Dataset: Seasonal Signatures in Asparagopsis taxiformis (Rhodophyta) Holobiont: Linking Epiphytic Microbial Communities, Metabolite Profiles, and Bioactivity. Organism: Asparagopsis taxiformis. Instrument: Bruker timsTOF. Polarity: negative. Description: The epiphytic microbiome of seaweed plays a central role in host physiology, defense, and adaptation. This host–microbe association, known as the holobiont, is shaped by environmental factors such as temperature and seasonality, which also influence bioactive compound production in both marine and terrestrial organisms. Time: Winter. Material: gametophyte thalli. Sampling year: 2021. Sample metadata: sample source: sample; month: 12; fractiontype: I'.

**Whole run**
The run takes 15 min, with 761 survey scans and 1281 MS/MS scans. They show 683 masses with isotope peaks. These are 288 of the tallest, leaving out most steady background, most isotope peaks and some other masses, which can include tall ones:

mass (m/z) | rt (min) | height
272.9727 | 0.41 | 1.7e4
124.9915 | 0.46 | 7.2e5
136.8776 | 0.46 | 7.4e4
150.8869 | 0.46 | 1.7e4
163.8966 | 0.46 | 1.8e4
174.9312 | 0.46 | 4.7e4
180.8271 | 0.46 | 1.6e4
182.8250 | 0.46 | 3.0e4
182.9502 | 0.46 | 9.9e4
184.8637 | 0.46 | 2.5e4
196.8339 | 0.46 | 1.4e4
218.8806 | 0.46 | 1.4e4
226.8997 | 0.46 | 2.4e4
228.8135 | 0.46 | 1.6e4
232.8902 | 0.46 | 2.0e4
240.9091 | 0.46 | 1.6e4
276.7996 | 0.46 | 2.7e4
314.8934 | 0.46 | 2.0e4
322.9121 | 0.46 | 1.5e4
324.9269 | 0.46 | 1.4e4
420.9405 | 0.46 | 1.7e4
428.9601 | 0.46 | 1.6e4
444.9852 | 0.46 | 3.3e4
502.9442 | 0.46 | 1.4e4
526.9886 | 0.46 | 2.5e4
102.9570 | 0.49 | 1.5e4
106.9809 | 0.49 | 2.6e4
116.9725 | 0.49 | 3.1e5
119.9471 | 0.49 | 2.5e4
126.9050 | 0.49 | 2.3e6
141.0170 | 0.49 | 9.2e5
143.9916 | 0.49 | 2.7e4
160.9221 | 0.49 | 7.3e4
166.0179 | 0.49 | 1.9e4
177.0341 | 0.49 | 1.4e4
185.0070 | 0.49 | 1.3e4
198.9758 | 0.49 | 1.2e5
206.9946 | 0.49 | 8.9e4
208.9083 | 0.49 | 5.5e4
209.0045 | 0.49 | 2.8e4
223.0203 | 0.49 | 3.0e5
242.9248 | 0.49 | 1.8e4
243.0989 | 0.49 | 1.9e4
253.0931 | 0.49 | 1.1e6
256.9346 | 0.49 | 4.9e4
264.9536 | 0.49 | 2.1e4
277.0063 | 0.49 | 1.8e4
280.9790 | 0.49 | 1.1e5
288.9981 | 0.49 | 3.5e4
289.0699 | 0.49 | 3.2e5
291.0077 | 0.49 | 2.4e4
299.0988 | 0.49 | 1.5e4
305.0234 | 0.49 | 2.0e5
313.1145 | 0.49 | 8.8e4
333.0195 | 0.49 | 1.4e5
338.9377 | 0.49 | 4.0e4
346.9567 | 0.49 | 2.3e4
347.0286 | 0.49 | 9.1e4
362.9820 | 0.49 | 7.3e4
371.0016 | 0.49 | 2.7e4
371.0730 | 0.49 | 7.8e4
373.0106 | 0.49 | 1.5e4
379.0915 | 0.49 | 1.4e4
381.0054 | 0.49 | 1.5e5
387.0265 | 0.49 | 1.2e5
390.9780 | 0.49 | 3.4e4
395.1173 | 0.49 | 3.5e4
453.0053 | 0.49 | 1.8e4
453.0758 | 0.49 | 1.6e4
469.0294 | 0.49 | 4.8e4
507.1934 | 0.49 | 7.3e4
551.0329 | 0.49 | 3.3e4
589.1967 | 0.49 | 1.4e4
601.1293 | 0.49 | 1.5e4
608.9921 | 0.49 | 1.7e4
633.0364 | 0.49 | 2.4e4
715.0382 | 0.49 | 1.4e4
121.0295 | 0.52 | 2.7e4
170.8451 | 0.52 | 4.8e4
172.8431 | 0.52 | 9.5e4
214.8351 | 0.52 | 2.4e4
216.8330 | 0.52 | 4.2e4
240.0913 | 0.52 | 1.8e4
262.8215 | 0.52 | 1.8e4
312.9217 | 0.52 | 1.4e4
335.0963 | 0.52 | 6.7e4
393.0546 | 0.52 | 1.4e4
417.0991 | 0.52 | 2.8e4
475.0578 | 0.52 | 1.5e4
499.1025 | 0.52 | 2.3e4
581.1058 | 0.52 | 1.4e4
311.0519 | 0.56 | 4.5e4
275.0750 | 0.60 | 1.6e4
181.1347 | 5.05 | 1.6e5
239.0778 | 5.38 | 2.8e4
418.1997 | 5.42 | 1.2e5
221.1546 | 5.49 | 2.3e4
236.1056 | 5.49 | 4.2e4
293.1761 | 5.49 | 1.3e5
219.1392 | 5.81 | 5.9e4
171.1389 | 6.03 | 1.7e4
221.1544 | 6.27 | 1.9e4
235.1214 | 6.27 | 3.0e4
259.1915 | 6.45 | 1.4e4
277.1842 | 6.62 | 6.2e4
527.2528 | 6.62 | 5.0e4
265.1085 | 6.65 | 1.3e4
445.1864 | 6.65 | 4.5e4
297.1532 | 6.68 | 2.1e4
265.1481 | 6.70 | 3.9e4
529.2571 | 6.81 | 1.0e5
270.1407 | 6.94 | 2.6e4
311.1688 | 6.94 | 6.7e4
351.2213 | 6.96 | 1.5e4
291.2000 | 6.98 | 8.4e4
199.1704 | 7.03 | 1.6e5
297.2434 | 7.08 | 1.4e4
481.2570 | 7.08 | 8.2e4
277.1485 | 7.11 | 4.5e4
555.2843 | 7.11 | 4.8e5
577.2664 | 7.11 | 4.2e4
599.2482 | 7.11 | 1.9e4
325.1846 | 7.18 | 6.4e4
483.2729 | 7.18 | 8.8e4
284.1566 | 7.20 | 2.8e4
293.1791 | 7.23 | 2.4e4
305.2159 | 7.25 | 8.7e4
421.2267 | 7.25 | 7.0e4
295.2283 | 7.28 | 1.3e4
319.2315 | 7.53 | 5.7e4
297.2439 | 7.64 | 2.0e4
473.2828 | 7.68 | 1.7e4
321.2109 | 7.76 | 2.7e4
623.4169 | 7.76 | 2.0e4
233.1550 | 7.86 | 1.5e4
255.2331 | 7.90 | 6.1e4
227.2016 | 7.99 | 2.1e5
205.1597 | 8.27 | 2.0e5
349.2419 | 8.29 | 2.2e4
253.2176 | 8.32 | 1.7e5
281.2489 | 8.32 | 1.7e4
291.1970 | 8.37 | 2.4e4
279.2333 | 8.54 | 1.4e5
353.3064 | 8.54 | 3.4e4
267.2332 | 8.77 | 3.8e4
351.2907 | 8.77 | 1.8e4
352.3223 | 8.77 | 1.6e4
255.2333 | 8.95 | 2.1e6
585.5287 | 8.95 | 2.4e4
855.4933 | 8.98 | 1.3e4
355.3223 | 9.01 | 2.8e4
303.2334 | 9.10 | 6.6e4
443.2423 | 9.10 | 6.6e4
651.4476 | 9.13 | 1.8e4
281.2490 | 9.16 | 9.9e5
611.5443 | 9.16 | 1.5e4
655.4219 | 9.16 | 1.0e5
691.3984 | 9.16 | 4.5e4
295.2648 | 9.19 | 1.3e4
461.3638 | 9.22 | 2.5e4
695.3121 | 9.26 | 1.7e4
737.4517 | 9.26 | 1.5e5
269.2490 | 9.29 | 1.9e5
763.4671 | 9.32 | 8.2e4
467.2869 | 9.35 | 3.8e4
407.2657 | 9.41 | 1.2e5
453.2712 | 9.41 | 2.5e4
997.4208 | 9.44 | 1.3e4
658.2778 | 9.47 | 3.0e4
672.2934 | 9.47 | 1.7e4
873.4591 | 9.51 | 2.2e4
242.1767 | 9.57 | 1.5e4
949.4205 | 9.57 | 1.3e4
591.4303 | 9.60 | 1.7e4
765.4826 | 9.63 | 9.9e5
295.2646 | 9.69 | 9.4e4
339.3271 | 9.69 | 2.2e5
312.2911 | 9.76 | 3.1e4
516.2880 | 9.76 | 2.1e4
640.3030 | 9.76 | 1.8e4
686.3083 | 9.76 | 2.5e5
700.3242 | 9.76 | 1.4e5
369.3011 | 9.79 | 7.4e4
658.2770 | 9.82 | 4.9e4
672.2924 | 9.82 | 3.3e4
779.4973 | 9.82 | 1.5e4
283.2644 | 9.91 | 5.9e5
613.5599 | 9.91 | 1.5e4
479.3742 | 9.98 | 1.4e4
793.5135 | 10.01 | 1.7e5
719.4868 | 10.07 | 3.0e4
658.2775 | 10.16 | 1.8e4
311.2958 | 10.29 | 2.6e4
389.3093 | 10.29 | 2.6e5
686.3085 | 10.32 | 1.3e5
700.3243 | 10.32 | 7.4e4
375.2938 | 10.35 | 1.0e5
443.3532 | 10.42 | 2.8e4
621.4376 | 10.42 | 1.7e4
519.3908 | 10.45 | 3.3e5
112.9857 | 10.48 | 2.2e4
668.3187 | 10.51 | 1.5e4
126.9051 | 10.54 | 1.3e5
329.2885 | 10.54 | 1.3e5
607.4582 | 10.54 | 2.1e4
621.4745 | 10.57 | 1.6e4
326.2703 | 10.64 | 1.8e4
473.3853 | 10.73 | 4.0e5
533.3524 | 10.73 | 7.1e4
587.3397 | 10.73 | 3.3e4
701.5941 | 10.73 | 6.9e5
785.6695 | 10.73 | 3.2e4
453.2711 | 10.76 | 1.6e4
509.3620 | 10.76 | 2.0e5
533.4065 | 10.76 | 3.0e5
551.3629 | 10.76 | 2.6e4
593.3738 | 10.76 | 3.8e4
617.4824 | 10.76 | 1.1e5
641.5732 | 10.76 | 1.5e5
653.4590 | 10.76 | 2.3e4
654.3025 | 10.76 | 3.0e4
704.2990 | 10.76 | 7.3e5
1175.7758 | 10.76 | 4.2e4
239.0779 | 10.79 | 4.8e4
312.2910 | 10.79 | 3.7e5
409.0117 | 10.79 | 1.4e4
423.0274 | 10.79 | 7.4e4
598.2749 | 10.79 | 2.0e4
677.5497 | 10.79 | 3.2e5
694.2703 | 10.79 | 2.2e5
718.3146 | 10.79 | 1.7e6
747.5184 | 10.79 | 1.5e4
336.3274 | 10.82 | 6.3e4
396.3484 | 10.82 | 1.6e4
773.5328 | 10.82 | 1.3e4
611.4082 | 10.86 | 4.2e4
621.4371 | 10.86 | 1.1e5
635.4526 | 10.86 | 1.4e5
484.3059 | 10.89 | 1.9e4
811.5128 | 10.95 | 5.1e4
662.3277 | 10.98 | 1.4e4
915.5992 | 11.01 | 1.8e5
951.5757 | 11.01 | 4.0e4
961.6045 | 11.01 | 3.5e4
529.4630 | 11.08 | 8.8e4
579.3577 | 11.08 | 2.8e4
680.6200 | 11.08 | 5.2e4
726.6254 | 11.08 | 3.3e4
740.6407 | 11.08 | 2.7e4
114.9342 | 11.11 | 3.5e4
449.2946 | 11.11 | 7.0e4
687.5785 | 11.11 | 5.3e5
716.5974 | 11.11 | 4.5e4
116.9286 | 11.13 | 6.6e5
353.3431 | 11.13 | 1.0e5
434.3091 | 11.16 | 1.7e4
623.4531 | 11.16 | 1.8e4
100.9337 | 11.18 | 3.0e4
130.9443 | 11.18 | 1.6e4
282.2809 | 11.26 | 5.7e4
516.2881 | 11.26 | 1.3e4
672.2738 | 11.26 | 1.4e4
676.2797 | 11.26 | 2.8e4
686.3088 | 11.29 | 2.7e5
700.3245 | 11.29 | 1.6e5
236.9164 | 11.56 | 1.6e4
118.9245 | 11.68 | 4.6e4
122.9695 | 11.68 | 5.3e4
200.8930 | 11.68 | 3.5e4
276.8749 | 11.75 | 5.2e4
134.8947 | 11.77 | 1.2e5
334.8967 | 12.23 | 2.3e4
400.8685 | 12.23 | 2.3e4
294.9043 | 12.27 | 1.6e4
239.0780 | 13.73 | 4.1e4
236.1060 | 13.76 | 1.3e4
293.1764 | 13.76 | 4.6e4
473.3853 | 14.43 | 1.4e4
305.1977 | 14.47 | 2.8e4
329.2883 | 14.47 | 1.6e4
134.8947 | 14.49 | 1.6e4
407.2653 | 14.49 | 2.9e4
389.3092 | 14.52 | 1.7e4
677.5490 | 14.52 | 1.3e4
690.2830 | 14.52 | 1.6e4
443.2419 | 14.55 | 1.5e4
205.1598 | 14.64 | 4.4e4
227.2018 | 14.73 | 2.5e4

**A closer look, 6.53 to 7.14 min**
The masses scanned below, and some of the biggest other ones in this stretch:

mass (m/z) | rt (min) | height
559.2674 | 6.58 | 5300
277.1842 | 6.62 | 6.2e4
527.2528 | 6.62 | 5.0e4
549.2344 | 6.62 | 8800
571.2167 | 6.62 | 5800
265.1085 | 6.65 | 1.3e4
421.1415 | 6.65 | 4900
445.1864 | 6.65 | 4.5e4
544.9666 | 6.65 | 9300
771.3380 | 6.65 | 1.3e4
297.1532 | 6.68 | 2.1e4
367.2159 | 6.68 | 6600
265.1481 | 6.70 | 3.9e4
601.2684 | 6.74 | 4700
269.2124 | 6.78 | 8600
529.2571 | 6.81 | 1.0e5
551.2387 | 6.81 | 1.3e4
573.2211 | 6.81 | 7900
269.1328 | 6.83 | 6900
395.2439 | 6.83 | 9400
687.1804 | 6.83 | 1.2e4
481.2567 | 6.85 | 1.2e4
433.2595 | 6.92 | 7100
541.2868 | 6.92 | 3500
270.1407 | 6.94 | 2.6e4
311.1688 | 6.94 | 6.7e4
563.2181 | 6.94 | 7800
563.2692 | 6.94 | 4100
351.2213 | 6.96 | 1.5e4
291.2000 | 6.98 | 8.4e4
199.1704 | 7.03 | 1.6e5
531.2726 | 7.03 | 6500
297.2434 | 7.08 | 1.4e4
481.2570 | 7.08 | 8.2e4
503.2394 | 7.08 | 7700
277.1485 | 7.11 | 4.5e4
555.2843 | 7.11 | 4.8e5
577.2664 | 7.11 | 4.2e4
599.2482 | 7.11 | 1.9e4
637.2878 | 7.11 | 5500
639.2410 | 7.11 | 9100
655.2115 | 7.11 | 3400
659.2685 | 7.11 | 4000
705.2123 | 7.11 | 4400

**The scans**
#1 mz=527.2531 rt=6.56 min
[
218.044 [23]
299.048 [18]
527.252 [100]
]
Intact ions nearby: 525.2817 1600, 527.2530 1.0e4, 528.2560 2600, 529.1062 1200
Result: Probably SQMG 14:0, C23H44O11S, as [M-H]-. This scan alone may not settle the call. (p = 0.77).
Fragment ions:
  218.044 C8H10O7-•
  527.252 C23H43O11S- precursor

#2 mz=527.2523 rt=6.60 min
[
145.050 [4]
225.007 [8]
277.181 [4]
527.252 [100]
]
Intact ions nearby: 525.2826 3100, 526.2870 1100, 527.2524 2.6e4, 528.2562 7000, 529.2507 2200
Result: A weak lead: SQMG 14:0, C23H44O11S, [M-H]-. This scan alone may not settle the call. (p = 0.52).
Fragment ions:
  145.050 C6H9O4-
  225.007 C6H9O7S-
  277.181 C17H25O3-
  527.252 C23H43O11S- precursor

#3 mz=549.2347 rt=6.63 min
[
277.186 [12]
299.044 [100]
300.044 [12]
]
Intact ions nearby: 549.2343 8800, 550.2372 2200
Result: Comes out with scan 1, and the two masses fit one molecule, C23H44O11S, as [M-H]- there and [M+Na-2H]- here. Probably SQMG 14:0, C23H44O11S, as [M+Na-2H]-. Another ion of the same compound would help confirm this. (p = 0.83).
Fragment ions:
  299.044 C9H15O9S-

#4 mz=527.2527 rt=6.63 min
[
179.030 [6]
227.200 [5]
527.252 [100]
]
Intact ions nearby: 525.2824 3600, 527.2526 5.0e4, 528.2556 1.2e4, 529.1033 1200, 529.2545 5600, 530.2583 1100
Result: Ion formula C23H43O11S-; adduct and structure open. This scan alone may not settle the call.

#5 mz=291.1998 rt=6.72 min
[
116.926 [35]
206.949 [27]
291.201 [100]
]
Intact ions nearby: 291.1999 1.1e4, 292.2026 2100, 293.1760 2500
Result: Tentative composition C15H31O3S-. Another ion of the same compound would help confirm this.

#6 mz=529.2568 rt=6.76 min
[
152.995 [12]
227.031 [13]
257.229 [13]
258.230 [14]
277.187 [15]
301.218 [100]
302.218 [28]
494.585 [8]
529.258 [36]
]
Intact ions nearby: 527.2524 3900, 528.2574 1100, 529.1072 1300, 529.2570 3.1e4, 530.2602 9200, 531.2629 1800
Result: Lipid: LPG 20:5 (C26H43O9P, [M-H]-).
Fragment ions:
  301.218 C20H29O2-
  529.258 C26H42O9P- precursor

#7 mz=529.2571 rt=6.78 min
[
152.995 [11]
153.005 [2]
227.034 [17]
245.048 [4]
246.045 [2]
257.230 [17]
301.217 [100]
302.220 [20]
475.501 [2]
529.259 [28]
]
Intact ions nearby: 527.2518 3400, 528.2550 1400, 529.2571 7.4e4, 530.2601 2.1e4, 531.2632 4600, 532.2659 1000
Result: Level 3: LPG 20:5 | C26H43O9P | [M-H]-. Double-bond position and branching are not determined.
Fragment ions:
  227.034 C6H12O7P-
  301.217 C20H29O2-
  529.259 C26H42O9P- precursor

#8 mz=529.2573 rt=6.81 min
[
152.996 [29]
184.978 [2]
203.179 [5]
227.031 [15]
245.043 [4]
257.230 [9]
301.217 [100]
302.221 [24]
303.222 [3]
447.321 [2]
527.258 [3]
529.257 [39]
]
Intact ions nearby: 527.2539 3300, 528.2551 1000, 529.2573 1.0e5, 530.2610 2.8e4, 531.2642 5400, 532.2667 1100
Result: lysophosphatidylglycerol; LPG 20:5; C26H43O9P; [M-H]-. Double-bond position and branching are not determined.
Fragment ions:
  152.996 C3H6O5P-
  245.043 C6H14O8P-
  301.217 C20H29O2-
  529.257 C26H42O9P- precursor

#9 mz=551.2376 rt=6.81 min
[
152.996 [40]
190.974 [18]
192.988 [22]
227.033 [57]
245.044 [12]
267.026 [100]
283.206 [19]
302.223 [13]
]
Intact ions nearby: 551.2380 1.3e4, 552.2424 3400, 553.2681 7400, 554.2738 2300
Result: Comes out with scan 6, and together they fit one molecule, C26H43O9P, as [M-H]- there and [M+Na-2H]- here. Probably LPG 20:5, C26H43O9P, as [M+Na-2H]-. Another ion of the same compound would help confirm this. (p = 0.81).
Fragment ions:
  190.974 C3H5NaO6P-
  192.988 C3H7NaO6P-
  267.026 C6H13NaO8P-

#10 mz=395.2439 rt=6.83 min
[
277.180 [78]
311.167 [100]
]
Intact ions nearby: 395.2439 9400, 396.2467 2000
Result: Ion formula C22H35O6-; adduct and structure open. This scan alone may not settle the call.

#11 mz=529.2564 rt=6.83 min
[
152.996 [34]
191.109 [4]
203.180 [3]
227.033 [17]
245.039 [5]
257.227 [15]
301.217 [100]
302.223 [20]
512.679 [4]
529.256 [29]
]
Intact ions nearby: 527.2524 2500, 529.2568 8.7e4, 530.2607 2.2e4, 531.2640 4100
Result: Level 3: LPG 20:5 | C26H43O9P | [M-H]-. Double-bond position and branching are not determined.
Fragment ions:
  152.996 C3H6O5P-
  227.033 C6H12O7P-
  257.227 C19H29-
  301.217 C20H29O2-
  529.256 C26H42O9P- precursor

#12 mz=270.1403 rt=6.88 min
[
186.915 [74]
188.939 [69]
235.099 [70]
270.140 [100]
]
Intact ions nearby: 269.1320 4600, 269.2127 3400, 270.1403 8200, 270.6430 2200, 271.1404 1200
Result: Likely multiply charged ion. Another ion of the same compound would help confirm this. (p = 0.90)

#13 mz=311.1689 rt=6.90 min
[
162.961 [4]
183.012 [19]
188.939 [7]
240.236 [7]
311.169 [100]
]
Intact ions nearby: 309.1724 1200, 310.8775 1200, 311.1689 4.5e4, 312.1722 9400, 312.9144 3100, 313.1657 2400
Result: Ion C17H27O3S-, likely [M-H]- of C17H28O3S; structure open. (p = 0.84).
Candidates for C17H28O3S [M-H]-, with the chance of each:
  C11-LAS, CCCCCCC(CCCC)c1ccc(S(=O)(=O)O)cc1 (0.29)
  4-undecan-3-ylbenzenesulfonic acid, CCCCCCCCC(CC)c1ccc(S(=O)(=O)O)cc1 (0.07)
  4-undecylbenzenesulfonic acid, CCCCCCCCCCCc1ccc(S(=O)(=O)O)cc1 (0.07)
  other (0.57)
Fragment ions:
  183.012 C8H7O3S-
  311.169 C17H27O3S- precursor

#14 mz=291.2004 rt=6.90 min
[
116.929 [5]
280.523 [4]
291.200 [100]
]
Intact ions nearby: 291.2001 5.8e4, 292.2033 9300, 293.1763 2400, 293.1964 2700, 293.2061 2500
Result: Tentative composition C15H31O3S-. Another ion of the same compound would help confirm this.

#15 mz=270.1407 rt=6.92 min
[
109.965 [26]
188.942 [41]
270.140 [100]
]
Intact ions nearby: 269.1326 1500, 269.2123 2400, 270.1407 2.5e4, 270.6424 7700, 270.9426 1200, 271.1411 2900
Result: Likely multiply charged ion. Another ion of the same compound would help confirm this. (p = 0.90)

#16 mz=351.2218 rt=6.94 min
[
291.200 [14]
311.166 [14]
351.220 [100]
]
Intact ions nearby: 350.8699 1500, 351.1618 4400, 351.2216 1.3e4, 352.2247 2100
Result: Tentative composition C17H35O5S-. (p = 0.80).
Fragment ions:
  291.200 C15H31O3S- (C2H4O2 lost)
  351.220 C17H35O5S- precursor

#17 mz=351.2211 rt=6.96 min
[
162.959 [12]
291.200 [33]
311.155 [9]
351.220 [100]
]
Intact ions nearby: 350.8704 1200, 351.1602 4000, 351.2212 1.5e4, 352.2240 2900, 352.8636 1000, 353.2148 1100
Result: Ion formula C17H35O5S-; adduct and structure open. (p = 0.95).
Fragment ions:
  291.200 C15H31O3S- (C2H4O2 lost)
  351.220 C17H35O5S- precursor

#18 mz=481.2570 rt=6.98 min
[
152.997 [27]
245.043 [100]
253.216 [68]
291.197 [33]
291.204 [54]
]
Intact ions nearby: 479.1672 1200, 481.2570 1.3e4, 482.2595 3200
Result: [M-H]- of LPG 16:1, C22H43O9P (rule-based lipid annotation). The chain is known only by its carbons and double bonds.
Fragment ions:
  245.043 C6H14O8P-

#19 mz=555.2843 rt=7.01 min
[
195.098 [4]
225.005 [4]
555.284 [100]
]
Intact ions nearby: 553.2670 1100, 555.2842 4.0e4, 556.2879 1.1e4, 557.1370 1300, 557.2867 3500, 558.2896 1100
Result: A weak lead: SQMG 16:0, C25H48O11S, [M-H]-. This scan alone may not settle the call. (p = 0.60).
Fragment ions:
  225.005 C9H5O7-
  555.284 C25H47O11S- precursor

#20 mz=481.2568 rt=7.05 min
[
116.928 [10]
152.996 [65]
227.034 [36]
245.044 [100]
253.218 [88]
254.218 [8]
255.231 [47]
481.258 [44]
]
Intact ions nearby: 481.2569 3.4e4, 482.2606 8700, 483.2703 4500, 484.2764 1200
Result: Fragments are those of a lysophosphatidylglycerol. Mass fits LPG 16:1, C22H43O9P, as [M-H]-. Double-bond position and branching are not determined.
Fragment ions:
  152.996 C3H6O5P-
  245.044 C6H14O8P-
  253.218 C16H29O2-
  481.258 C22H42O9P- precursor

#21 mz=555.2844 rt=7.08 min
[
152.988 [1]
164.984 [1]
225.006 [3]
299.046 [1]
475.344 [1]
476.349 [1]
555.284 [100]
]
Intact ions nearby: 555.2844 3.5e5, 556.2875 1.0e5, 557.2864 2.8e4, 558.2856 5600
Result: Tentative composition C25H47O11S-. This scan alone may not settle the call.

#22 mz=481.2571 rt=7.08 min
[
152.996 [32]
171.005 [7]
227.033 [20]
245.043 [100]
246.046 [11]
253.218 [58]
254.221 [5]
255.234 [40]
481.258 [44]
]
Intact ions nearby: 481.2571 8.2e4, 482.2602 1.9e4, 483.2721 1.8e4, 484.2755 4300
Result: LPG 16:1, C22H43O9P, [M-H]-; lysophosphatidylglycerol by its class-specific fragments. Double-bond position and branching are not determined.
Fragment ions:
  152.996 C3H6O5P-
  227.033 C6H12O7P-
  245.043 C6H14O8P-
  253.218 C16H29O2-
  481.258 C22H42O9P- precursor

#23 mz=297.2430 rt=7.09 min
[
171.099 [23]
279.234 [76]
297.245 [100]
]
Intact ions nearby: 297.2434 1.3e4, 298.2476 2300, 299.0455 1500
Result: Ion C18H33O3-, likely [M-H]- of C18H34O3; structure open. (p = 0.98). Likely class: Fatty Acyls.
Fragment ions:
  279.234 C18H31O2- (H2O lost)
  297.245 C18H33O3- precursor

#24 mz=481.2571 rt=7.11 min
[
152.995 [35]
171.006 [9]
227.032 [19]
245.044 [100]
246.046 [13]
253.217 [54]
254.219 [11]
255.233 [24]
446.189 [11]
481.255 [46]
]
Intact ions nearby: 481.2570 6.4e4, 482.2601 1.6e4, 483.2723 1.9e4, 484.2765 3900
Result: Lipid: LPG 16:1 (C22H43O9P, [M-H]-).
Fragment ions:
  152.995 C3H6O5P-
  171.006 C3H8O6P-
  227.032 C6H12O7P-
  245.044 C6H14O8P-
  253.217 C16H29O2-
  255.233 C16H31O2-
  481.255 C22H42O9P- precursor

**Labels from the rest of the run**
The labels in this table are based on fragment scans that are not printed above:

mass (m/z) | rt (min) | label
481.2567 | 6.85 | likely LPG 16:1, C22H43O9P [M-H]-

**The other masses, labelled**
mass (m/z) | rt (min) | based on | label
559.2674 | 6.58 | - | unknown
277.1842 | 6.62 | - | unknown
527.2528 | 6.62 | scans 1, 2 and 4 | likely SQMG 14:0, C23H44O11S [M-H]-
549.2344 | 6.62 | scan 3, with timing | probably [M+Na-2H]- of the molecule that gives 527.2528 (likely SQMG 14:0)
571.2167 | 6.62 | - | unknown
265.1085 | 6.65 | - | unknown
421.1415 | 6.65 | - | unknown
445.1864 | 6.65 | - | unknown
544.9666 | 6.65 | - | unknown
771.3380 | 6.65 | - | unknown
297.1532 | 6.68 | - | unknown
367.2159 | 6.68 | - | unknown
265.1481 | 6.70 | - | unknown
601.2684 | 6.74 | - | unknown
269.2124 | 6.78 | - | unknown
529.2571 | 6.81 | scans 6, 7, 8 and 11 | LPG 20:5, C26H43O9P [M-H]-
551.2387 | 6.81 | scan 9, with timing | probably [M+Na-2H]- of the molecule that gives 529.2571 (LPG 20:5)
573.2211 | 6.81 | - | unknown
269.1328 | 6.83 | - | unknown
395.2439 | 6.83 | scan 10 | probably C22H35O6-
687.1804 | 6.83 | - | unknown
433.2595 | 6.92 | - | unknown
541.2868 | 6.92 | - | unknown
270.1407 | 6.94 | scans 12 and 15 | probably a multiply charged ion
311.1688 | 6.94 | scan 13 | probably C17H28O3S [M-H]-
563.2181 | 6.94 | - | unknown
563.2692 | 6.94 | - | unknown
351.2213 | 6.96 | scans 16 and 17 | tentatively C17H35O5S-
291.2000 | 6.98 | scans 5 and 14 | tentatively C15H31O3S-
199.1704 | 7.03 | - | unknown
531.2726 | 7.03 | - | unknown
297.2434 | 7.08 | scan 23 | probably C18H34O3 [M-H]-
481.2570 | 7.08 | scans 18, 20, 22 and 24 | LPG 16:1, C22H43O9P [M-H]-
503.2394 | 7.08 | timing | probably [M+Na-2H]- of the molecule that gives 481.2570 (LPG 16:1)
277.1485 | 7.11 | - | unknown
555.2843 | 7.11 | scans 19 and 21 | tentatively SQMG 16:0, C25H48O11S [M-H]-
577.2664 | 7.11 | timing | probably [M+Na-2H]- of the molecule that gives 555.2843 (tentatively SQMG 16:0)
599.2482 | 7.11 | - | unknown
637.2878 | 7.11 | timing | probably [M-H+CH3COONa]- of the molecule that gives 555.2843 (tentatively SQMG 16:0)
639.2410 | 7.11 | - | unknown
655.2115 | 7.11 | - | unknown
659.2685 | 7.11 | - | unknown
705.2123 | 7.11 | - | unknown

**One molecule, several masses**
- At 6.62 min, 2 masses probably come from one molecule, likely SQMG 14:0 (C23H44O11S): 527.2528 [M-H]- and 549.2344 [M+Na-2H]-.
- At 6.81 min, 2 masses probably come from one molecule, LPG 20:5 (C26H43O9P): 529.2571 [M-H]- and 551.2387 [M+Na-2H]-.
- At 7.08 min, 2 masses probably come from one molecule, LPG 16:1 (C22H43O9P): 481.2570 [M-H]- and 503.2394 [M+Na-2H]-.
- At 7.11 min, 3 masses probably come from one molecule, tentatively SQMG 16:0 (C25H48O11S): 555.2843 [M-H]-, 577.2664 [M+Na-2H]- and 637.2878 [M-H+CH3COONa]-.